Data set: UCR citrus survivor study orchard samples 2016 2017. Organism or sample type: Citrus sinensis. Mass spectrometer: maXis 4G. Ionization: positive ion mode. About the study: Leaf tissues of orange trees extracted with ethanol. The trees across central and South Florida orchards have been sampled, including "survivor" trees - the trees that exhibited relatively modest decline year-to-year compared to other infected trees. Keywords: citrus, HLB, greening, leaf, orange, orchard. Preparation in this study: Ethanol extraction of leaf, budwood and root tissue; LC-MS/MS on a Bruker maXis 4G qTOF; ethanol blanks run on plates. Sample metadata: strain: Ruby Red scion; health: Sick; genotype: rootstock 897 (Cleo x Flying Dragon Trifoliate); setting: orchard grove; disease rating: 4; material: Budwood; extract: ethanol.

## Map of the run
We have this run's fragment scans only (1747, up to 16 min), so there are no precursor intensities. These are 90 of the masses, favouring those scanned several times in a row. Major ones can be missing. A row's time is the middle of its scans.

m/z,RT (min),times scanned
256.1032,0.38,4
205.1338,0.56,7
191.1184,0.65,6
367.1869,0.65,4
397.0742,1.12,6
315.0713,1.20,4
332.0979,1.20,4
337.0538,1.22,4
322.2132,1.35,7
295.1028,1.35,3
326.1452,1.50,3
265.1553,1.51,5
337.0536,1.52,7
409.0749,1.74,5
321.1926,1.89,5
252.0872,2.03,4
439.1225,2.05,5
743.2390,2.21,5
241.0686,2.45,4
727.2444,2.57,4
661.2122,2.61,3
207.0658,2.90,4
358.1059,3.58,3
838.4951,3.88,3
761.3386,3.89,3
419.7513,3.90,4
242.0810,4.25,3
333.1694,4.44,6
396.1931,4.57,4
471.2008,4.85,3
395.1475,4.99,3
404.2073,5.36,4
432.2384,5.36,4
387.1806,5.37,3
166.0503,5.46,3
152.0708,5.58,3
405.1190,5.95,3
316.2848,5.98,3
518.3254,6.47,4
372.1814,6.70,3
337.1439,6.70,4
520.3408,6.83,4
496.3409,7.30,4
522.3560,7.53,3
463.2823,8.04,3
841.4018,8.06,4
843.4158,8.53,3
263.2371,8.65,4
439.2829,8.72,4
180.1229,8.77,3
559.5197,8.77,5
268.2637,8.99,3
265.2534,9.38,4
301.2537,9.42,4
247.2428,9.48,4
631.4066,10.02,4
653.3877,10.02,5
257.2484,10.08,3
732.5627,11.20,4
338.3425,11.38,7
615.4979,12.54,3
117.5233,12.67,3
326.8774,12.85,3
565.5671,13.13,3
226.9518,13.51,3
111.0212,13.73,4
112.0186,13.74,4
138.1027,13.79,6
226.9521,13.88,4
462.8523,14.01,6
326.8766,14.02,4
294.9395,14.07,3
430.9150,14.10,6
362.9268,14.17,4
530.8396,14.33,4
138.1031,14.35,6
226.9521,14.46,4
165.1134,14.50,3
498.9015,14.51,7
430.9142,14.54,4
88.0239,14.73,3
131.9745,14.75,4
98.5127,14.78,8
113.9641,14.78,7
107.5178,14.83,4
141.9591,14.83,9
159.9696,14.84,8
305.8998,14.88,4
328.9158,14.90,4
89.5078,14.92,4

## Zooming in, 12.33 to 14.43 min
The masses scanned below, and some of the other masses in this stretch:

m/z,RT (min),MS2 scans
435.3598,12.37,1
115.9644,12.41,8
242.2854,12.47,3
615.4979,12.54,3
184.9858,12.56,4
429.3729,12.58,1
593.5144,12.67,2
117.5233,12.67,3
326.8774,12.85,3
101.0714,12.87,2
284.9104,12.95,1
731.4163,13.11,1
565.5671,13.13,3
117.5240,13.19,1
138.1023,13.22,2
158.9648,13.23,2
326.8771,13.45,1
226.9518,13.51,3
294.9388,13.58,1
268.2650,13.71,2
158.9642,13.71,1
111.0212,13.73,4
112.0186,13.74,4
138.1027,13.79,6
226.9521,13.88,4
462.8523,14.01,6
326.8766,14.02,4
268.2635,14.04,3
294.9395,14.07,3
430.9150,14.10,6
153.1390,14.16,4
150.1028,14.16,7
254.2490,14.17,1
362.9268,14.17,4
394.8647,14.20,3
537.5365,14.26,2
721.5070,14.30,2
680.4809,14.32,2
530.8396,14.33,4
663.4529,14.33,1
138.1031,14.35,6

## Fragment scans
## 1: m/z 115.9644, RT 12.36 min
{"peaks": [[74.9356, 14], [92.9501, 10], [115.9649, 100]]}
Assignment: Reads as inorganic or metal-containing ion. This scan alone may not settle the call.

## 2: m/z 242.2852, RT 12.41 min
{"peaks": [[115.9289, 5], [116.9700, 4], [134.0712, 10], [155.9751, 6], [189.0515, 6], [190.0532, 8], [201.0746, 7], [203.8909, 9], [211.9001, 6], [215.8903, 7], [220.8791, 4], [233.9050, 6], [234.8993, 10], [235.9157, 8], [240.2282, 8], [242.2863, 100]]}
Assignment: Ion formula probably C16H36N+. This scan alone may not settle the call.

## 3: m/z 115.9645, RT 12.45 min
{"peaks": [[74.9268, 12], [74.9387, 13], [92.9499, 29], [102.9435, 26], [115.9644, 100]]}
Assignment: Reads as inorganic or metal-containing ion.

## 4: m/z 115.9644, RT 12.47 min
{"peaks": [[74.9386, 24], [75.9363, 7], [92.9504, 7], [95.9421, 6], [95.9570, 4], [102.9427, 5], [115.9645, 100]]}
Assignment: Reads as inorganic or metal-containing ion.

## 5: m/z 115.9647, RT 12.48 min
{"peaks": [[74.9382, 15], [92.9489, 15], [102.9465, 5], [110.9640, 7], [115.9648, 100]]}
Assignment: Reads as inorganic or metal-containing ion.

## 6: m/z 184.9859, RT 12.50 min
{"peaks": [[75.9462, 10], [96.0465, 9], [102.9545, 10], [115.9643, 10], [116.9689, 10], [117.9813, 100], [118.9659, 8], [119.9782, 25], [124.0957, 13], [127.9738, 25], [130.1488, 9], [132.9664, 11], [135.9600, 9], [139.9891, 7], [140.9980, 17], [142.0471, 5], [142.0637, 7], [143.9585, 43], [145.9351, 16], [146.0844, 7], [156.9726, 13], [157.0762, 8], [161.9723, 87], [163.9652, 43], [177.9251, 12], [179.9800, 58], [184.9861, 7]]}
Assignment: Reads as inorganic or metal-containing ion.

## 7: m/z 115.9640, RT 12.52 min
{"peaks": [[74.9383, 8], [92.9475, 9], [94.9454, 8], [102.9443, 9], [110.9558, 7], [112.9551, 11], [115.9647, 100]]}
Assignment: Reads as inorganic or metal-containing ion.

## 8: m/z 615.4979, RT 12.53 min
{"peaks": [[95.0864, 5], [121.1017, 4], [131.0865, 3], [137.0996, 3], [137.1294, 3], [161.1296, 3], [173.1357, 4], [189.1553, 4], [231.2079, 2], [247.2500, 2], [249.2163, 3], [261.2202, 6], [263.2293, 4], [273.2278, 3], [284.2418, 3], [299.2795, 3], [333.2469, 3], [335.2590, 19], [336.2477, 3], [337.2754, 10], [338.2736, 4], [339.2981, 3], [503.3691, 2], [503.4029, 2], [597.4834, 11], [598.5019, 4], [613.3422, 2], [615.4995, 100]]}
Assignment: Ion formula probably C39H67O5+.

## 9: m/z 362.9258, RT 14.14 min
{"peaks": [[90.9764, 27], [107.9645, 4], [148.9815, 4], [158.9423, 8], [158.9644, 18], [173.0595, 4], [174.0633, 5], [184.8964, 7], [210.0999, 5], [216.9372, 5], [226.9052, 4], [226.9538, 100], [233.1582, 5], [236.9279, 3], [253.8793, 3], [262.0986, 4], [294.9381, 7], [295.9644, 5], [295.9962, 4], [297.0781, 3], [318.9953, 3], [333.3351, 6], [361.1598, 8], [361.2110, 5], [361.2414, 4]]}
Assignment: Reads as salt cluster ion.

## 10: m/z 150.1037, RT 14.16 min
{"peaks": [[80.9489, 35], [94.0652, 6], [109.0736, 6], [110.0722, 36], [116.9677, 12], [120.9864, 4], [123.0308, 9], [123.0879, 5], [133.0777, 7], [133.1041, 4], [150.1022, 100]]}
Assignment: Ion formula probably C8H12N3+. This scan alone may not settle the call.

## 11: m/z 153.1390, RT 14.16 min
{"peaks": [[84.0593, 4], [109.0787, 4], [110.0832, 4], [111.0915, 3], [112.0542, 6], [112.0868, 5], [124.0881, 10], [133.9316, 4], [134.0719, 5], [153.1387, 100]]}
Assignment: Ion formula C9H17N2+; adduct and structure open. This scan alone may not settle the call.

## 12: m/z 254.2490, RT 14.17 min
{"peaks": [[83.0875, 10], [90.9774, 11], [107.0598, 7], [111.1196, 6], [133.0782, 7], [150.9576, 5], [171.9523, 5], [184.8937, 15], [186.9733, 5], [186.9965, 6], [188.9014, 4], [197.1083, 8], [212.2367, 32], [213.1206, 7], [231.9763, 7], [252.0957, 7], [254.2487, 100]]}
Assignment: Ion formula probably C16H32NO+. This scan alone may not settle the call.

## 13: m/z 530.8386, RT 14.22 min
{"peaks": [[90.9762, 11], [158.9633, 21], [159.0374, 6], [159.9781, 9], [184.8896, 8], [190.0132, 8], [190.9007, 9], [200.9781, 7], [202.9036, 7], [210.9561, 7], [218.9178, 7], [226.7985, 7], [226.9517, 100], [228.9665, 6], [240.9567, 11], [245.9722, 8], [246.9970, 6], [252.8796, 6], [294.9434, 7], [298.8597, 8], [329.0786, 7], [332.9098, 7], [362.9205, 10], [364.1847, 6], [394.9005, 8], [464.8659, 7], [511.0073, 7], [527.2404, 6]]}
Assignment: Reads as inorganic or metal-containing ion.

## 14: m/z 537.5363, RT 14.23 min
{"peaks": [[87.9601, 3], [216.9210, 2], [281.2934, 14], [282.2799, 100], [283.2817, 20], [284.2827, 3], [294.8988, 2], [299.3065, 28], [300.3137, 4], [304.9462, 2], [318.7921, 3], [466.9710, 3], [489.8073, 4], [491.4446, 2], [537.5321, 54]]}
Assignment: Ranked ion formulas (unconfirmed): C34H69N2O2+, score 0.13. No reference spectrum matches.

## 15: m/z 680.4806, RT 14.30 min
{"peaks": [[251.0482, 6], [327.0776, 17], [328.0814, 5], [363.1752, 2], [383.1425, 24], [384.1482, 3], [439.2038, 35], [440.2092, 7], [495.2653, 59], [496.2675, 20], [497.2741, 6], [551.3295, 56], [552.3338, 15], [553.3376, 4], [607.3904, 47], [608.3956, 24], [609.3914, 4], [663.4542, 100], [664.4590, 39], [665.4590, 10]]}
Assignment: Likely Tris(2,4-di-tert-butylphenyl)phosphate, CC(C)(C)c1ccc(OP(=O)(Oc2ccc(C(C)(C)C)cc2C(C)(C)C)Oc2ccc(C(C)(C)C)cc2C(C)(C)C)c(C(C)(C)C)c1 (C42H63O4P, [M+NH4]+). Likely class: Organic phosphoric acids and derivatives.
Assigned peaks: 663.4542 C42H64O4P+ loss of NH3 | 607.3904 C38H56O4P+ loss of C4H11N | 551.3295 C34H48O4P+ | 495.2653 C30H40O4P+ | 439.2038 C26H32O4P+ | 383.1425 C22H24O4P+ | 327.0776 C18H16O4P+ | 251.0482 C12H12O4P+
Candidates for C42H63O4P [M+NH4]+, with the chance of each: Tris(2,4-di-tert-butylphenyl)phosphate, CC(C)(C)c1ccc(OP(=O)(Oc2ccc(C(C)(C)C)cc2C(C)(C)C)Oc2ccc(C(C)(C)C)cc2C(C)(C)C)c(C(C)(C)C)c1 (0.81) | not listed (0.19)

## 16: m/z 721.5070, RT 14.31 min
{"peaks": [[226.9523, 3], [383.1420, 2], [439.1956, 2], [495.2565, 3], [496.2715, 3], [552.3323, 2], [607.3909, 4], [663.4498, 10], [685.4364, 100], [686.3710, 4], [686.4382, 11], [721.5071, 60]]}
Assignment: Ion formula probably C44H70N2O4P+. Another ion of the same compound would help confirm this. Much of the strong signal is not assigned to this ion.

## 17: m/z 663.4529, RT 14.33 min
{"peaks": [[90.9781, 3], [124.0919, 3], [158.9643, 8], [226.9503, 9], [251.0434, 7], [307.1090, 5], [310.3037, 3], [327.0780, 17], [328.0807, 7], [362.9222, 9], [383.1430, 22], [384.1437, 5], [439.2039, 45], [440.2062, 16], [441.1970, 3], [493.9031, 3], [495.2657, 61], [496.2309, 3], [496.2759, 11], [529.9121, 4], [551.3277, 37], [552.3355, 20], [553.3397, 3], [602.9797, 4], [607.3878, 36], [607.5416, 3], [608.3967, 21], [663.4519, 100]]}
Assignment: Appears at about the same time as scan 15, and together they fit one molecule, C42H63O4P, as [M+NH4]+ there and [M+H]+ here. Likely Tris(2,4-di-tert-butylphenyl)phosphate, CC(C)(C)c1ccc(OP(=O)(Oc2ccc(C(C)(C)C)cc2C(C)(C)C)Oc2ccc(C(C)(C)C)cc2C(C)(C)C)c(C(C)(C)C)c1 (C42H63O4P, [M+H]+). Likely class: Organic phosphoric acids and derivatives.
Assigned peaks: 663.4519 C42H64O4P+ (precursor) | 552.3355 C34H49O4P+• | 551.3277 C34H48O4P+ | 496.2759 C30H41O4P+• | 495.2657 C30H40O4P+ | 439.2039 C26H32O4P+ | 383.1430 C22H24O4P+ | 327.0780 C18H16O4P+ | 307.1090 C16H20O4P+
Candidates for C42H63O4P [M+H]+, with the chance of each: Tris(2,4-di-tert-butylphenyl)phosphate, CC(C)(C)c1ccc(OP(=O)(Oc2ccc(C(C)(C)C)cc2C(C)(C)C)Oc2ccc(C(C)(C)C)cc2C(C)(C)C)c(C(C)(C)C)c1 (0.80) | not listed (0.20)

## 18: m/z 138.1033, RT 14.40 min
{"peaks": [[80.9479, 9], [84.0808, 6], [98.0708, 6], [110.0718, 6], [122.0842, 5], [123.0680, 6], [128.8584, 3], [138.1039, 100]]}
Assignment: Likely formula C7H11N3 ([M+H]+, ion C7H12N3+). This scan alone may not settle the call.
Assigned peaks: 138.1039 C7H12N3+ (precursor) | 122.0842 C7H10N2+• | 110.0718 C5H8N3+ loss of C2H4 | 98.0708 C4H8N3+ loss of C3H4 | 84.0808 C5H10N+ loss of C2H2N2

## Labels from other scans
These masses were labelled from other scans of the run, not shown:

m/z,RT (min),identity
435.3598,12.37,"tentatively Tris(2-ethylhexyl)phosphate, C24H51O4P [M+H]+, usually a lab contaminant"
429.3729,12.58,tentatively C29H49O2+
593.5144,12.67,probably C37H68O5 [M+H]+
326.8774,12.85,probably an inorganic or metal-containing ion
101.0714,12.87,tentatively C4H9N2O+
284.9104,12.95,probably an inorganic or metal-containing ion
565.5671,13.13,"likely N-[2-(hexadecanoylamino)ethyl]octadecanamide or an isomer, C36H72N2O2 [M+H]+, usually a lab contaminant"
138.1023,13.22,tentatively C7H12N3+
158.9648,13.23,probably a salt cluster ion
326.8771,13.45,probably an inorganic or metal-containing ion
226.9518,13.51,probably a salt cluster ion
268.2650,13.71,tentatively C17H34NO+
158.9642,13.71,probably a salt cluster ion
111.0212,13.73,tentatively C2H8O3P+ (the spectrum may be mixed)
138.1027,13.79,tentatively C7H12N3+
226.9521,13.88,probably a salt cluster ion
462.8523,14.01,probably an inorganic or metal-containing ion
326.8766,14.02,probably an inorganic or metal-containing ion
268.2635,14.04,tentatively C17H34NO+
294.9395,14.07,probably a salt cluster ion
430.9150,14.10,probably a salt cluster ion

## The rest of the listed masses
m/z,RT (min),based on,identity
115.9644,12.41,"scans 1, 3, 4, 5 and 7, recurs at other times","probably an inorganic or metal-containing ion (perhaps background, or a peak's tail)"
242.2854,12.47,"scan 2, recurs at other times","tentatively C16H36N+ (perhaps background, or a peak's tail)"
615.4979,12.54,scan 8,tentatively C39H67O5+
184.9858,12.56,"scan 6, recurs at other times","probably an inorganic or metal-containing ion (perhaps background, or a peak's tail)"
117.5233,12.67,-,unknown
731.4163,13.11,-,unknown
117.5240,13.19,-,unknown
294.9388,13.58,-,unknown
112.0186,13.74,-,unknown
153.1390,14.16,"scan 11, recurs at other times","probably C9H17N2+ (perhaps background, or a peak's tail)"
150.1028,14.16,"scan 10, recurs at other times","tentatively C8H12N3+ (perhaps background, or a peak's tail)"
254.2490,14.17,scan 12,tentatively C16H32NO+
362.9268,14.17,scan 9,probably a salt cluster ion
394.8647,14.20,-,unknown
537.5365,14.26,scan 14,unknown
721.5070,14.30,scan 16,tentatively C44H70N2O4P+ (the spectrum may be mixed)
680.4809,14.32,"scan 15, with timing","probably [M+NH4]+ of the molecule that gives 663.4529 (likely Tris(2,4-di-tert-butylphenyl)phosphate), usually a lab contaminant"
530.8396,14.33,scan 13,probably an inorganic or metal-containing ion
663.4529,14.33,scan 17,"likely Tris(2,4-di-tert-butylphenyl)phosphate, C42H63O4P [M+H]+, usually a lab contaminant"
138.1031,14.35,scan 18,probably C7H11N3 [M+H]+

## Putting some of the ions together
- At 14.33 min, 2 masses probably come from one molecule, likely Tris(2,4-di-tert-butylphenyl)phosphate (C42H63O4P), usually a lab contaminant: 663.4529 [M+H]+ and 680.4809 [M+NH4]+.